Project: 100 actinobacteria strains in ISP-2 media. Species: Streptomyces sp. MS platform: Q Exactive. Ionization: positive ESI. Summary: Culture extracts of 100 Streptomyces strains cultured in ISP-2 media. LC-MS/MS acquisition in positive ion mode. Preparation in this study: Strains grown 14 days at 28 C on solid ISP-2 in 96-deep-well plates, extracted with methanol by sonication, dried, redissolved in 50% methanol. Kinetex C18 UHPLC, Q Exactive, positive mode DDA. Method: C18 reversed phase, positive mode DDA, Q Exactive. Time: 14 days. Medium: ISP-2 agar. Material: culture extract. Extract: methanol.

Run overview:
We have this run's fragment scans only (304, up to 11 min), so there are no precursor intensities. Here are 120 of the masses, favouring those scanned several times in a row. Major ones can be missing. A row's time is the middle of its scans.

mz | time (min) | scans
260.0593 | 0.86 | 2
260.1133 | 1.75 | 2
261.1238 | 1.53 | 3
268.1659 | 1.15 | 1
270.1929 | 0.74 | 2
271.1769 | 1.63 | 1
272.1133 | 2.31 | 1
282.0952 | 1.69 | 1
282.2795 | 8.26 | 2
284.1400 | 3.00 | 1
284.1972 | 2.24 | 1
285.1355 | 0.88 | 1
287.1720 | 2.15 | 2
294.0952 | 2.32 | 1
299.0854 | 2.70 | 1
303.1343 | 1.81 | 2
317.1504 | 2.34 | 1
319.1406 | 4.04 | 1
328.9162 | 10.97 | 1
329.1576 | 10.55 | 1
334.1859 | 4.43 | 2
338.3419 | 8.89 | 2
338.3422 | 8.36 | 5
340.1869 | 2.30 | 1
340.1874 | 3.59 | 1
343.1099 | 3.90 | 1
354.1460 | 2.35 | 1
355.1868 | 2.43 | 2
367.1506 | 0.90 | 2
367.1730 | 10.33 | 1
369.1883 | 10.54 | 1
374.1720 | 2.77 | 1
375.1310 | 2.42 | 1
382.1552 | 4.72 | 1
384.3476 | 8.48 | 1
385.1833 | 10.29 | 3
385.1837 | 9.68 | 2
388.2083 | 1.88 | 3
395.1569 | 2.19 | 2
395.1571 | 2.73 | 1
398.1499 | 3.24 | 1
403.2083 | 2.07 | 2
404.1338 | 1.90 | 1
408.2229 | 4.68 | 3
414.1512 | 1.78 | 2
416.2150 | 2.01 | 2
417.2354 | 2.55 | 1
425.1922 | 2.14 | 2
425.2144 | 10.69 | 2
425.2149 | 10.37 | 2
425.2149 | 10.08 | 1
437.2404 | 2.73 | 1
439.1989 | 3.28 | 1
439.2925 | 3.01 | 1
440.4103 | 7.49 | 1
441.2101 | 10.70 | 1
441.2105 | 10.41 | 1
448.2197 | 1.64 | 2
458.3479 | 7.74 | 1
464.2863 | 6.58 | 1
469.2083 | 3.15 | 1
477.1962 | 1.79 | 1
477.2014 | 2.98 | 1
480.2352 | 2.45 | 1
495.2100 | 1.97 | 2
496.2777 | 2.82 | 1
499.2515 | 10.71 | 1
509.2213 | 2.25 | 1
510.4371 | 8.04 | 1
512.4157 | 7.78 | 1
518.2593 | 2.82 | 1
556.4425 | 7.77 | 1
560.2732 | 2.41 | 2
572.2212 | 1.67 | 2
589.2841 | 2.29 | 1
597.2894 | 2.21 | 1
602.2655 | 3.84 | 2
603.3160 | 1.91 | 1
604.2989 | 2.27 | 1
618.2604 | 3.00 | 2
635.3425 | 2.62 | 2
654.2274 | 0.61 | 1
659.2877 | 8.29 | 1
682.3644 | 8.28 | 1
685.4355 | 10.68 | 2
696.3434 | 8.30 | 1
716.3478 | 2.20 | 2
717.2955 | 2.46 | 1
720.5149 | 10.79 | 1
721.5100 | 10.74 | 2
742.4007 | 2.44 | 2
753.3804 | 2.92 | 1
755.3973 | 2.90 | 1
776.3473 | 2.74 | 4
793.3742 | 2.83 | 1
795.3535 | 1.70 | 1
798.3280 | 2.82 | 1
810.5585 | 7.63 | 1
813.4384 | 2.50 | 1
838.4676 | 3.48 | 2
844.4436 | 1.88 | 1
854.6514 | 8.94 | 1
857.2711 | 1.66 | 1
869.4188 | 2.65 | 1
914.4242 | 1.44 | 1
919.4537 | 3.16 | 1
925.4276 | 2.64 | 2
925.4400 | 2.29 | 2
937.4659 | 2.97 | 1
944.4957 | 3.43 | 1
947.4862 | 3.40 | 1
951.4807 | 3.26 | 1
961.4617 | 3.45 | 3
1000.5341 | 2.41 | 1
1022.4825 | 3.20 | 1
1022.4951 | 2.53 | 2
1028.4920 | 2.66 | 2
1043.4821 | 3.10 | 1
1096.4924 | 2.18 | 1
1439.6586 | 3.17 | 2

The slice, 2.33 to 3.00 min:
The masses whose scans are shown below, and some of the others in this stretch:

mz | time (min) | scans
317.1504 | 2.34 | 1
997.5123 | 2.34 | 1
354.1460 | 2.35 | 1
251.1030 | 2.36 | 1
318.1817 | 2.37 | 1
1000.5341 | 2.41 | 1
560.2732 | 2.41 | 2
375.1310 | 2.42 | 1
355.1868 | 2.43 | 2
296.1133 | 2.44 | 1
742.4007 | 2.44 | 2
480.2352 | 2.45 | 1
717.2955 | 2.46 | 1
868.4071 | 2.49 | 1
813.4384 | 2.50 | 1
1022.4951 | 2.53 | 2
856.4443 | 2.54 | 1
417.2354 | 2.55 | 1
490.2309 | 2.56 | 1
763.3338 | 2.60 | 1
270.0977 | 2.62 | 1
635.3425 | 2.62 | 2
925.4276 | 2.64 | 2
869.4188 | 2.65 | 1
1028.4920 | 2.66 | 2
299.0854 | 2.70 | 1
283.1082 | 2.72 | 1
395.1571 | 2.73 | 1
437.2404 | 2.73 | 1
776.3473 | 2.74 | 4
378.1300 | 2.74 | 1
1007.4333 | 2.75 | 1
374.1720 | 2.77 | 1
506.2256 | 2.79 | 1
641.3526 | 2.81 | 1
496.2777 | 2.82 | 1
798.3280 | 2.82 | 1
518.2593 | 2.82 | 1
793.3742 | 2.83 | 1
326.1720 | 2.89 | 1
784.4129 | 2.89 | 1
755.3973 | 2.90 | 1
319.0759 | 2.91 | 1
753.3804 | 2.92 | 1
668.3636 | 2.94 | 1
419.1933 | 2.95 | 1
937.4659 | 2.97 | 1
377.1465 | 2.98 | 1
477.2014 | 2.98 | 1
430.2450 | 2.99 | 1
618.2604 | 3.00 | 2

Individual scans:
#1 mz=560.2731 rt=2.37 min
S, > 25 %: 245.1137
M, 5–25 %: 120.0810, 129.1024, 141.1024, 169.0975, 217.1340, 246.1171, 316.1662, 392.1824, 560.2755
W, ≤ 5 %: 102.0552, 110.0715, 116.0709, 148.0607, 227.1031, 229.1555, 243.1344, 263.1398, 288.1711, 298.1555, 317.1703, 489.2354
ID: Likely CC(N)C(=O)N1CCCC1C(=O)NC(Cc1ccccc1)C(=O)N1CCCC1C(=O)NC(CCC(=O)O)C(=O)O or a close isomer (C27H37N5O8, [M+H]+). Estimated probability 0.77. Likely class: Polypeptides.
Assigned peaks: 560.2755: C27H38N5O8+ (precursor) | 392.1824: C19H26N3O6+ | 316.1662: C17H22N3O3+ | 245.1137: C10H17N2O5+ | 217.1340: C13H17N2O+ | 169.0975: C8H13N2O2+ | 141.1024: C7H13N2O+ | 129.1024: C6H13N2O+ | 120.0810: C8H10N+

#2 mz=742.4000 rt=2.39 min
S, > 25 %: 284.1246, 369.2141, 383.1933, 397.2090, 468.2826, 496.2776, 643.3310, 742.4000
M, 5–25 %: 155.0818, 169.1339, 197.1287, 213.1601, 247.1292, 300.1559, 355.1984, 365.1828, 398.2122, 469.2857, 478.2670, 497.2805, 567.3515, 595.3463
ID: Tentatively CCC(C)C(NC(=O)C(CCC(=O)O)NC(=O)CNC(=O)C1CCCN1C(=O)C(N)C(C)C)C(=O)NC(C(=O)NC(CCC(=O)O)C(=O)O)C(C)C or a related isomer (C33H55N7O12, [M+H]+). Estimated probability 0.53.
Assigned peaks: 742.4000: C33H56N7O12+ (precursor) | 643.3310: C28H47N6O11+ (C5H9NO lost) | 369.2141: C17H29N4O5+ | 365.1828: C17H25N4O5+ | 355.1984: C16H27N4O5+ | 213.1601: C11H21N2O2+ | 197.1287: C10H17N2O2+ | 169.1339: C9H17N2O+ | 155.0818: C7H11N2O2+

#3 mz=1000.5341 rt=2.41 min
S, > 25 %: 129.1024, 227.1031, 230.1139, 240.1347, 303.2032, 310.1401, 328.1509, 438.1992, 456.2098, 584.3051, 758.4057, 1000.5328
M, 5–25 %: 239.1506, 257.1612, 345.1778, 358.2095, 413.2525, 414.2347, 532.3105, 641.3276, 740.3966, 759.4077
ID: Low-mass fragments fit 129.1024 C6H13N2O+. No formula scored well. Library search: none.

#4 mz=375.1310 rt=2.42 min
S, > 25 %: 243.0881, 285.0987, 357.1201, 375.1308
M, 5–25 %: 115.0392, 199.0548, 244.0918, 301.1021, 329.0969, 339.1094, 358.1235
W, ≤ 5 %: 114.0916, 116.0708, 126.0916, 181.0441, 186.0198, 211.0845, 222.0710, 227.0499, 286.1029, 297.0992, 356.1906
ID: Ion C17H19N4O6+, likely [M+H]+ of C17H18N4O6; structure open. Estimated probability 0.98. Likely class: Pteridines and derivatives.
Structure candidates for C17H18N4O6 [M+H]+, most likely first: Vitamin B2 aldehyde, Cc1cc2nc3c(=O)[nH]c(=O)nc-3n(CC(O)C(O)C(O)C=O)c2cc1C, p=20% | Cc1cc2nc3c(=O)[nH]c(=O)nc-3n(CC3OC(O)C(O)C3O)c2cc1C, p=6% | not listed, p=74%
Assigned peaks: 375.1308: C17H19N4O6+ (precursor) | 357.1201: C17H17N4O5+ (H2O lost) | 339.1094: C17H15N4O4+ (2 H2O lost) | 285.0987: C14H13N4O3+ (C3H6O3 lost) | 243.0881: C12H11N4O2+ | 115.0392: C5H7O3+ | 114.0916: C6H12NO+

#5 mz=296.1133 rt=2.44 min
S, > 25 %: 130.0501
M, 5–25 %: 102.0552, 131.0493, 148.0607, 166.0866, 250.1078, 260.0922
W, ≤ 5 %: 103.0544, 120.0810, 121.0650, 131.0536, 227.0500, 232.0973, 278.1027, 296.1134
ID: Ion C14H18NO6+, likely [M+H]+ of C14H17NO6; structure open. Estimated probability 0.98. Likely class: Carboxylic acids and derivatives.
Assigned peaks: 296.1134: C14H18NO6+ (precursor) | 260.0922: C14H14NO4+ (2 H2O lost) | 250.1078: C13H16NO4+ (CH2O2 lost) | 166.0866: C9H12NO2+ | 148.0607: C5H10NO4+ | 131.0493: C9H7O+ | 130.0501: C5H8NO3+ | 102.0552: C4H8NO2+

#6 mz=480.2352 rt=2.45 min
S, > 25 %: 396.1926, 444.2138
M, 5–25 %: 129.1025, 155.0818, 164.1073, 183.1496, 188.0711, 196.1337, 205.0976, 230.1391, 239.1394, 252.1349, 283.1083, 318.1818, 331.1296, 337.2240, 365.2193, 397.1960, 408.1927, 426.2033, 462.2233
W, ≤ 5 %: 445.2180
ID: Losses from the precursor: 2 H2O to 444.2138, 3 H2O to 426.2033, C6H10O5 to 318.1818. Low-mass fragments fit 164.1073 C10H14NO+, 155.0818 C7H11N2O2+, 129.1025 C6H13N2O+. Formula candidates: C23H34N3O8+ 0.27. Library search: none.

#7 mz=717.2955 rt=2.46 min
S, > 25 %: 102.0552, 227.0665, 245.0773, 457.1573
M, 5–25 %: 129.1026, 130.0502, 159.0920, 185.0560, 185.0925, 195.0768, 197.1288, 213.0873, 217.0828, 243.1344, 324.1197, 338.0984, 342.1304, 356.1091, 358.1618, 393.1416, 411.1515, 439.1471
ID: Ion C29H45N6O15+, likely [M+H]+ of C29H44N6O15; structure open. Estimated probability 0.82.
Assigned peaks: 393.1416: C17H21N4O7+ | 358.1618: C15H24N3O7+ | 356.1091: C14H18N3O8+ | 342.1304: C14H20N3O7+ | 338.0984: C14H16N3O7+ | 324.1197: C14H18N3O6+ | 197.1288: C10H17N2O2+ | 195.0768: C9H11N2O3+ | 185.0925: C8H13N2O3+ | 159.0920: C10H11N2+ | 130.0502: C5H8NO3+ | 129.1026: C6H13N2O+ | 102.0552: C4H8NO2+

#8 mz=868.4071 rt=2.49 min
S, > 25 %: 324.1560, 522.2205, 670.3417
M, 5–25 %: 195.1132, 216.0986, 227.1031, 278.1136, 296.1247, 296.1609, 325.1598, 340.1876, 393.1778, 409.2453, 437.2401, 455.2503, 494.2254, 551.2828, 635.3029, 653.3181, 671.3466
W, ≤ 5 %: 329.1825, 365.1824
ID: Ion formula probably C37H58N9O15+. This scan alone may not settle the call. Estimated probability 0.76.
Assigned peaks: 195.1132: C10H15N2O2+

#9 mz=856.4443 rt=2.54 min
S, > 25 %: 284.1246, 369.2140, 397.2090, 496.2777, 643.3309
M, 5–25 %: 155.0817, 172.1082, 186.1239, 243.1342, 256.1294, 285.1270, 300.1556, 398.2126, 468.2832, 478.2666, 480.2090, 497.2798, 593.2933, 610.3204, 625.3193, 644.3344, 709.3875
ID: Ion C37H62N9O14+, likely [M+H]+ of C37H61N9O14; structure open. Estimated probability 0.83. Likely class: Carboxylic acids and derivatives.
Structure candidates for C37H61N9O14 [M+H]+, most likely first: CCC(C)C(NC(=O)C(CCC(=O)O)NC(=O)CNC(=O)C1CCCN1C(=O)C(NC(=O)C(N)CC(N)=O)C(C)C)C(=O)NC(C(=O)NC(CCC(=O)O)C(=O)O)C(C)C (in silico), p=7% | CC(C)CC(NC(=O)C(CCC(=O)O)NC(=O)CNC(=O)C1CCCN1C(=O)C(NC(=O)C(N)CC(N)=O)C(C)C)C(=O)NC(C(=O)NC(CCC(=O)O)C(=O)O)C(C)C (in silico), p=4% | not listed, p=89%
Assigned peaks: 186.1239: C8H16N3O2+ | 172.1082: C7H14N3O2+ | 155.0817: C7H11N2O2+

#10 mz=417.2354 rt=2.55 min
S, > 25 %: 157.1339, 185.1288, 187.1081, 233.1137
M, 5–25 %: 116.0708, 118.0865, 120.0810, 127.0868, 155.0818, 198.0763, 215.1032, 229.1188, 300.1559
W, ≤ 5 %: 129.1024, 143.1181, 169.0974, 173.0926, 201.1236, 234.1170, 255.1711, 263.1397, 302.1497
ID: Ion formula probably C18H33N4O7+. Estimated probability 0.57.
Structure candidates for C18H32N4O7 [M+H]+, most likely first: CCC(C)C(NC(=O)C(C)N)C(=O)NC(CC(=O)O)C(=O)NC(C(=O)O)C(C)C (in silico), p=5% | CCC(N)C(=O)NC(C(=O)NC(CC(=O)O)C(=O)NC(C(=O)O)C(C)C)C(C)C (in silico), p=3% | CC(C)CC(NC(=O)C(C)N)C(=O)NC(CC(=O)O)C(=O)NC(C(=O)O)C(C)C (in silico), p=3% | not listed, p=89%
Assigned peaks: 300.1559: C13H22N3O5+ | 255.1711: C13H23N2O3+ | 233.1137: C9H17N2O5+ | 229.1188: C10H17N2O4+ | 215.1032: C9H15N2O4+ | 198.0763: C9H12NO4+ | 187.1081: C8H15N2O3+ | 185.1288: C9H17N2O2+ | 173.0926: C7H13N2O3+ | 157.1339: C8H17N2O+ | 155.0818: C7H11N2O2+ | 127.0868: C6H11N2O+ | 120.0810: C8H10N+ | 118.0865: C5H12NO2+ | 116.0708: C5H10NO2+

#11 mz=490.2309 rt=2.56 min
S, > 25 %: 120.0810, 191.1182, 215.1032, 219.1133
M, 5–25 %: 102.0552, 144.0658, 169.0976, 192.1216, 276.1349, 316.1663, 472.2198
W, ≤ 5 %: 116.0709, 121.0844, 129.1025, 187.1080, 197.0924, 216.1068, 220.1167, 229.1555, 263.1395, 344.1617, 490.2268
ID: Ion formula probably C23H32N5O7+. Estimated probability 0.58.
Assigned peaks: 490.2268: C23H32N5O7+ (precursor) | 472.2198: C23H30N5O6+ (H2O lost) | 344.1617: C18H22N3O4+ | 316.1663: C17H22N3O3+ | 276.1349: C14H18N3O3+ | 263.1395: C14H19N2O3+ | 219.1133: C12H15N2O2+ | 215.1032: C9H15N2O4+ | 197.0924: C9H13N2O3+ | 191.1182: C11H15N2O+ | 187.1080: C8H15N2O3+ | 169.0976: C8H13N2O2+ | 144.0658: C6H10NO3+ | 120.0810: C8H10N+ | 116.0709: C5H10NO2+ | 102.0552: C4H8NO2+

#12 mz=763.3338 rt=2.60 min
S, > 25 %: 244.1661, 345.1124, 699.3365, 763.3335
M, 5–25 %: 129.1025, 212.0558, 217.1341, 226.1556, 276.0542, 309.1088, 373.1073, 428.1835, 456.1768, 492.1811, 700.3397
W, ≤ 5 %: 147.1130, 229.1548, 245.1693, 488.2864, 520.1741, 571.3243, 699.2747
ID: Ion formula probably C35H51N6O11S+. Estimated probability 0.59.
Assigned peaks: 763.3335: C35H51N6O11S+ (precursor) | 492.1811: C23H30N3O7S+ | 244.1661: C11H22N3O3+ | 226.1556: C11H20N3O2+ | 217.1341: C13H17N2O+ | 147.1130: C6H15N2O2+ | 129.1025: C6H13N2O+

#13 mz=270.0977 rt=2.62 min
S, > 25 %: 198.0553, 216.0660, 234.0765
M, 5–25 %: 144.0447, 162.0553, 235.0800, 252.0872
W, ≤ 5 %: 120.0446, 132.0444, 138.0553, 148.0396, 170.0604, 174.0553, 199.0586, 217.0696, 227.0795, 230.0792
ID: Ion C12H16NO6+, likely [M+H]+ of C12H15NO6; structure open. Estimated probability 1.00. Likely class: Benzene and substituted derivatives.
Structure candidates for C12H15NO6 [M+H]+, most likely first: 2-(2,3,4,5-tetrahydroxypent-1-enylamino)benzoic acid, O=C(O)c1ccccc1NC=C(O)C(O)C(O)CO, p=48% | 2-[(2,3,4-trihydroxyoxolan-2-yl)methylamino]benzoic acid, O=C(O)c1ccccc1NCC1(O)OCC(O)C1O, p=13% | Nc1c(C(=O)O)cccc1C1OC(CO)C(O)C1O, p=6% | O=C(O)c1ccccc1NC1OC(CO)C(O)C1O, p=4% | 2-[(3,4,5-trihydroxyoxan-2-yl)amino]benzoic acid, O=C(O)c1ccccc1NC1OCC(O)C(O)C1O, p=4% | not listed, p=25%
Assigned peaks: 252.0872: C12H14NO5+ (H2O lost) | 234.0765: C12H12NO4+ (2 H2O lost) | 216.0660: C12H10NO3+ (3 H2O lost) | 198.0553: C12H8NO2+ | 162.0553: C9H8NO2+ | 144.0447: C9H6NO+

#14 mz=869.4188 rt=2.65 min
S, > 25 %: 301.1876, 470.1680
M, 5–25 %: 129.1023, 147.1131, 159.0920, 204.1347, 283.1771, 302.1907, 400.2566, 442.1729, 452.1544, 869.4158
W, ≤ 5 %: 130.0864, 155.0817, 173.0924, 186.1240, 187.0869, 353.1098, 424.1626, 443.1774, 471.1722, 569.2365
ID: Ion formula probably C40H57N10O12+. Estimated probability 0.68.
Structure candidates for C40H56N10O12 [M+H]+, most likely first: CC(C)C(NC(=O)C(Cc1c[nH]c2ccccc12)NC(=O)CNC(=O)C(CC(=O)O)NC(=O)C1CCC(=O)N1)C(=O)N1CCCC1C(=O)NCC(=O)NC(CCCCN)C(=O)O (in silico), p=13% | not listed, p=87%
Assigned peaks: 869.4158: C40H57N10O12+ (precursor) | 283.1771: C13H23N4O3+ | 204.1347: C8H18N3O3+ | 159.0920: C10H11N2+ | 147.1131: C6H15N2O2+ | 129.1023: C6H13N2O+

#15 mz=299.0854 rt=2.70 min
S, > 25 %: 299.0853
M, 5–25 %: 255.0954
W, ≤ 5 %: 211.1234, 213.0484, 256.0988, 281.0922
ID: Losses from the precursor: CO2 to 255.0954. Formula candidates: C16H15N2O2S+ 0.26; C10H16N2NaO7+ 0.13. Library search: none.

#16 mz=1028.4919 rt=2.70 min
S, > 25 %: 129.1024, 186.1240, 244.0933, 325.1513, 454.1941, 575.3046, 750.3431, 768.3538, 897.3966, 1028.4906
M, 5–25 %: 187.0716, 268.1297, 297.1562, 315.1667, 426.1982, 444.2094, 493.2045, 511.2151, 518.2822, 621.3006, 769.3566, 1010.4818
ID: Losses from the precursor: H2O to 1010.4818. Low-mass fragments fit 129.1024 C6H13N2O+. No formula scored well. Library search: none.

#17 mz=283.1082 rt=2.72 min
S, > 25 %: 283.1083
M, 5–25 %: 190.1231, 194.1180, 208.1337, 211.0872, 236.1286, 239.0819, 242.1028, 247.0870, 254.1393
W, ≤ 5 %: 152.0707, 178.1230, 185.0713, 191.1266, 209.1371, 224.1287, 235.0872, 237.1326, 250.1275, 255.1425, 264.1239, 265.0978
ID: Ion C16H15N2O3+, likely [M+H]+ of C16H14N2O3; structure open.

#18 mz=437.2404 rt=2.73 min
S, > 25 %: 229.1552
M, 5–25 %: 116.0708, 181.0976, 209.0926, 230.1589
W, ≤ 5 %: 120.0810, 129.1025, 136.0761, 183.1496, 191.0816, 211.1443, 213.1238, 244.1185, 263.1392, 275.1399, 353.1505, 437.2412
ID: Ion C21H33N4O6+, likely [M+H]+ of C21H32N4O6; structure open. Estimated probability 0.97. Likely class: Polypeptides.
Assigned peaks: 437.2412: C21H33N4O6+ (precursor) | 229.1552: C11H21N2O3+ | 209.0926: C10H13N2O3+ | 183.1496: C10H19N2O+ | 181.0976: C9H13N2O2+ | 116.0708: C5H10NO2+

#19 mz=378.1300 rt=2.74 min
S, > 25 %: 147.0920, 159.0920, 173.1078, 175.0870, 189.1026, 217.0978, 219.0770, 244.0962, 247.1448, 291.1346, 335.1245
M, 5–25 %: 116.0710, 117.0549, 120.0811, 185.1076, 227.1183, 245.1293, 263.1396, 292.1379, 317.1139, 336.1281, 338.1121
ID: Ion formula probably C17H20N3O7+. Another ion of the same compound would help confirm this. Estimated probability 0.89.
Assigned peaks: 335.1245: C16H19N2O6+ (HNCO lost) | 317.1139: C16H17N2O5+ (CH3NO2 lost) | 291.1346: C15H19N2O4+ (C2HNO3 lost) | 263.1396: C14H19N2O3+ | 247.1448: C14H19N2O2+ | 245.1293: C14H17N2O2+ | 244.0962: C14H14NO3+ | 227.1183: C14H15N2O+ | 219.0770: C11H11N2O3+ | 217.0978: C12H13N2O2+ | 189.1026: C11H13N2O+ | 185.1076: C12H13N2+ | 175.0870: C10H11N2O+ | 173.1078: C11H13N2+ | 159.0920: C10H11N2+ | 147.0920: C9H11N2+ | 120.0811: C8H10N+ | 117.0549: C5H9O3+ | 116.0710: C5H10NO2+

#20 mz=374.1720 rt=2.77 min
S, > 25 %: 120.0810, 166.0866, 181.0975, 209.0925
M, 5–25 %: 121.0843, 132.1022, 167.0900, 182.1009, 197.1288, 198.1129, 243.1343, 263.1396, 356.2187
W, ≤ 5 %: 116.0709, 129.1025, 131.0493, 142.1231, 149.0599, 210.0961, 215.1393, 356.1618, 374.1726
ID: Ion C19H24N3O5+, likely [M+H]+ of C19H23N3O5; structure open. Estimated probability 0.75.
Structure candidates for C19H23N3O5 [M+H]+, most likely first: O=C1CCC(C(=O)N2CCCC2C(=O)NC(Cc2ccccc2)C(=O)O)N1 (in silico), p=12% | O=C1CCC(C(=O)NC(Cc2ccccc2)C(=O)N2CCCC2C(=O)O)N1, p=5% | not listed, p=83%
Assigned peaks: 374.1726: C19H24N3O5+ (precursor) | 263.1396: C14H19N2O3+ | 243.1343: C11H19N2O4+ | 215.1393: C10H19N2O3+ | 209.0925: C10H13N2O3+ | 198.1129: C10H16NO3+ | 197.1288: C10H17N2O2+ | 181.0975: C9H13N2O2+ | 166.0866: C9H12NO2+ | 142.1231: C8H16NO+ | 132.1022: C6H14NO2+ | 120.0810: C8H10N+

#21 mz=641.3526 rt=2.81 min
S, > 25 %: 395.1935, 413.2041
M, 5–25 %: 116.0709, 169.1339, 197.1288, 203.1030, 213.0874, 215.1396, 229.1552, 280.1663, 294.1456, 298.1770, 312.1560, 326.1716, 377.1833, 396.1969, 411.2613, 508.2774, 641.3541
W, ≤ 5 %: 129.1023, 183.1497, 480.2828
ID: Ion C29H49N6O10+, likely [M+H]+ of C29H48N6O10; structure open. This scan alone may not settle the call. Estimated probability 0.77.
Assigned peaks: 641.3541: C29H49N6O10+ (precursor) | 508.2774: C24H38N5O7+ | 413.2041: C18H29N4O7+ | 411.2613: C20H35N4O5+ | 395.1935: C18H27N4O6+ | 326.1716: C15H24N3O5+ | 312.1560: C14H22N3O5+ | 298.1770: C14H24N3O4+ | 294.1456: C14H20N3O4+ | 280.1663: C14H22N3O3+ | 229.1552: C11H21N2O3+ | 215.1396: C10H19N2O3+ | 197.1288: C10H17N2O2+ | 183.1497: C10H19N2O+ | 169.1339: C9H17N2O+ | 129.1023: C6H13N2O+ | 116.0709: C5H10NO2+

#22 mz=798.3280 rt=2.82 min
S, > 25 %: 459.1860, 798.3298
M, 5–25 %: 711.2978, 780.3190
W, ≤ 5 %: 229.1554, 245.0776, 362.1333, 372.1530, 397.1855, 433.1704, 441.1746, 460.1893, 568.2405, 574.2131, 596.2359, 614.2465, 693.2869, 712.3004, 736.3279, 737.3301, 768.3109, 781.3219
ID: Ion formula probably C35H49N7NaO13+. Another ion of the same compound would help confirm this. Estimated probability 0.72.
Assigned peaks: 798.3298: C35H49N7NaO13+ (precursor) | 780.3190: C35H47N7NaO12+ (H2O lost) | 736.3279: C34H47N7NaO10+ (CH2O3 lost)

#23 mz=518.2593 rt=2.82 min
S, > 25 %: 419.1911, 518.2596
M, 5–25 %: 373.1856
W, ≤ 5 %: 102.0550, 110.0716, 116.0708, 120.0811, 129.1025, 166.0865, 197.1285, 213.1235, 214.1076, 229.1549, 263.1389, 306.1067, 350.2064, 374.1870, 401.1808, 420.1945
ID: Ion C23H37N5NaO7+, likely [M+Na]+ of C23H37N5O7; structure open. Estimated probability 0.84. Likely class: Polypeptides.
Structure candidates for C23H37N5O7 [M+Na]+, most likely first: CC(C)CC(NC(=O)C1CCCN1C(=O)CNC(=O)C1CCC(=O)N1)C(=O)NC(C(=O)O)C(C)C (in silico), p=6% | CCC(C)C(NC(=O)C1CCCN1C(=O)CNC(=O)C1CCC(=O)N1)C(=O)NC(C(=O)O)C(C)C (in silico), p=6% | not listed, p=88%
Assigned peaks: 518.2596: C23H37N5NaO7+ (precursor) | 306.1067: C12H17N3NaO5+ | 129.1025: C6H13N2O+

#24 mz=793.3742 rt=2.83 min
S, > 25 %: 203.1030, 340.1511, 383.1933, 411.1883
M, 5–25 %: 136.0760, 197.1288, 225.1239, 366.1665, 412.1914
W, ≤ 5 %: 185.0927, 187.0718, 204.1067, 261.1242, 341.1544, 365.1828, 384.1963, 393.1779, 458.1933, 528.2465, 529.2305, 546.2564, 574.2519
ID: Ion C35H53N8O13+, likely [M+NH4]+ of C35H49N7O13; structure open. Estimated probability 0.74.
Assigned peaks: 225.1239: C11H17N2O3+ | 197.1288: C10H17N2O2+ | 136.0760: C8H10NO+

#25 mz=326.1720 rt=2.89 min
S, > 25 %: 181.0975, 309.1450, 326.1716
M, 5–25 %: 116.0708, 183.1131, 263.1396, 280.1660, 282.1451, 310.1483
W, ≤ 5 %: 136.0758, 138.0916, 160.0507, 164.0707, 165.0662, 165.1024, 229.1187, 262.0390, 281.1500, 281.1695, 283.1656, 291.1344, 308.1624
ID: Ion C15H24N3O5+, likely [M+H]+ of C15H23N3O5; structure open. Estimated probability 0.76.
Assigned peaks: 326.1716: C15H24N3O5+ (precursor) | 309.1450: C15H21N2O5+ (NH3 lost) | 282.1451: C13H20N3O4+ (C2H4O lost) | 280.1660: C14H22N3O3+ (CH2O2 lost) | 263.1396: C14H19N2O3+ (CH5NO2 lost) | 183.1131: C9H15N2O2+ | 181.0975: C9H13N2O2+ | 116.0708: C5H10NO2+

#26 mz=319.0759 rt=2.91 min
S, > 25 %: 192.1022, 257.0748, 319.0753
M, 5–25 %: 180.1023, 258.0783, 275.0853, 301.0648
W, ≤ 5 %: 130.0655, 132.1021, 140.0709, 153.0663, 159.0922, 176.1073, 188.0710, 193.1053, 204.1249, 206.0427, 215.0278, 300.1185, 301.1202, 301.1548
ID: Losses from the precursor: CO2 to 275.0853. Formula candidates: C15H15N2O4S+ 0.12. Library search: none.

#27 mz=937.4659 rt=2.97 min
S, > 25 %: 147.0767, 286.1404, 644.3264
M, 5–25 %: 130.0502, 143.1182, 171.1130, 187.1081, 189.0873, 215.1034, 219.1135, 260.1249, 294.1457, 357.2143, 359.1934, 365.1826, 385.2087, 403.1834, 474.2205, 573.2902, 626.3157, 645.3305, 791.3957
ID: Low-mass fragments fit 171.1130 C8H15N2O2+, 143.1182 C7H15N2O+, 130.0502 C5H8NO3+. No formula scored well. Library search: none.

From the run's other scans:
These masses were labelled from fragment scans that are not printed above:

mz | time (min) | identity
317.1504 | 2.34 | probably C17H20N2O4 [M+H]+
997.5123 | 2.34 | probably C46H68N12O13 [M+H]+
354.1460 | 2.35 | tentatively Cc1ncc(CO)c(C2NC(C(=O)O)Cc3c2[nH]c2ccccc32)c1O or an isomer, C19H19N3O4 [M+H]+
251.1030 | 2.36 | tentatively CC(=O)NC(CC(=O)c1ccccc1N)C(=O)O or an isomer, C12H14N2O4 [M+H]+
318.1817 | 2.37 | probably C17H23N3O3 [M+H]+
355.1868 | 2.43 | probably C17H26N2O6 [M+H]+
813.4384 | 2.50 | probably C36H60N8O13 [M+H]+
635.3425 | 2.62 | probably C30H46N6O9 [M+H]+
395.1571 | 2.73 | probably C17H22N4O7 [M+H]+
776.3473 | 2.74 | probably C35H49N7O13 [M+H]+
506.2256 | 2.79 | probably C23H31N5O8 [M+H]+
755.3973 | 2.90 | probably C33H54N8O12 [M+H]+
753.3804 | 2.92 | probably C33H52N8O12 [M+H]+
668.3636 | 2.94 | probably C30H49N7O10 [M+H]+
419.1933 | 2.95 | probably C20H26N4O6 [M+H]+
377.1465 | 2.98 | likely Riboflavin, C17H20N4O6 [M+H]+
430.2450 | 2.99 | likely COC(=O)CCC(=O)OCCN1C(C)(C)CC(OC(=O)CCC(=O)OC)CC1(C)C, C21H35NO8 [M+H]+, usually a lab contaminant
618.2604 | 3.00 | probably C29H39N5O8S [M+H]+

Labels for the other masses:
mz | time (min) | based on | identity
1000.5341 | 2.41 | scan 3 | unknown
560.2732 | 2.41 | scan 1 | likely CC(N)C(=O)N1CCCC1C(=O)NC(Cc1ccccc1)C(=O)N1CCCC1C(=O)NC(CCC(=O)O)C(=O)O or an isomer, C27H37N5O8 [M+H]+
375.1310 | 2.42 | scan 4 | probably C17H18N4O6 [M+H]+
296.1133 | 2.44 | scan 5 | probably C14H17NO6 [M+H]+
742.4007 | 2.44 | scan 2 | tentatively CCC(C)C(NC(=O)C(CCC(=O)O)NC(=O)CNC(=O)C1CCCN1C(=O)C(N)C(C)C)C(=O)NC(C(=O)NC(CCC(=O)O)C(=O)O)C(C)C or an isomer, C33H55N7O12 [M+H]+
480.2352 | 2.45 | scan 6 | unknown
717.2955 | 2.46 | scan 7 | probably C29H44N6O15 [M+H]+
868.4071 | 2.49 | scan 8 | tentatively C37H58N9O15+
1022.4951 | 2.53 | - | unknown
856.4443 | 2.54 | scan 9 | probably C37H61N9O14 [M+H]+
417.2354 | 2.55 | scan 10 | tentatively C18H33N4O7+
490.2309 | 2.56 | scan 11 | tentatively C23H32N5O7+
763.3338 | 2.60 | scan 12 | tentatively C35H51N6O11S+
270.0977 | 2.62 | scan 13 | probably C12H15NO6 [M+H]+
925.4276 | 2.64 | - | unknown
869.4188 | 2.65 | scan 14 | tentatively C40H57N10O12+
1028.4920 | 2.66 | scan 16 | unknown
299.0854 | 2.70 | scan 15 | unknown
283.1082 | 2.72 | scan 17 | probably C16H14N2O3 [M+H]+
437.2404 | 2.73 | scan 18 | probably C21H32N4O6 [M+H]+
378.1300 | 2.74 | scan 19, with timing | probably [M+H-NH3]+ of the molecule that gives 395.1571 (C17H22N4O7)
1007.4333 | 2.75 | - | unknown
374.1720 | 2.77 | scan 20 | probably C19H23N3O5 [M+H]+
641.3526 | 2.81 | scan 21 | probably C29H48N6O10 [M+H]+
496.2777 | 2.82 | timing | probably [M+H]+ of the molecule that gives 518.2593 (C23H37N5O7)
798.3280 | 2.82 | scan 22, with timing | probably [M+Na]+ of the molecule that gives 793.3742 (C35H49N7O13)
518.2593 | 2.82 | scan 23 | probably C23H37N5O7 [M+Na]+
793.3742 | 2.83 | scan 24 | probably C35H49N7O13 [M+NH4]+
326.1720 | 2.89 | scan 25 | probably C15H23N3O5 [M+H]+
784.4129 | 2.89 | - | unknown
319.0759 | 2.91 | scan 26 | unknown
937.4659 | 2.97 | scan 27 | unknown
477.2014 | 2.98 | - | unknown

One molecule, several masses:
- At 2.73 min, 2 masses probably come from one molecule, C17H22N4O7: 395.1571 [M+H]+ and 378.1300 [M+H-NH3]+.
- At 2.82 min, 2 masses probably come from one molecule, C23H37N5O7: 518.2593 [M+Na]+ and 496.2777 [M+H]+.
- At 2.83 min, 2 masses probably come from one molecule, C35H49N7O13: 793.3742 [M+NH4]+ and 798.3280 [M+Na]+.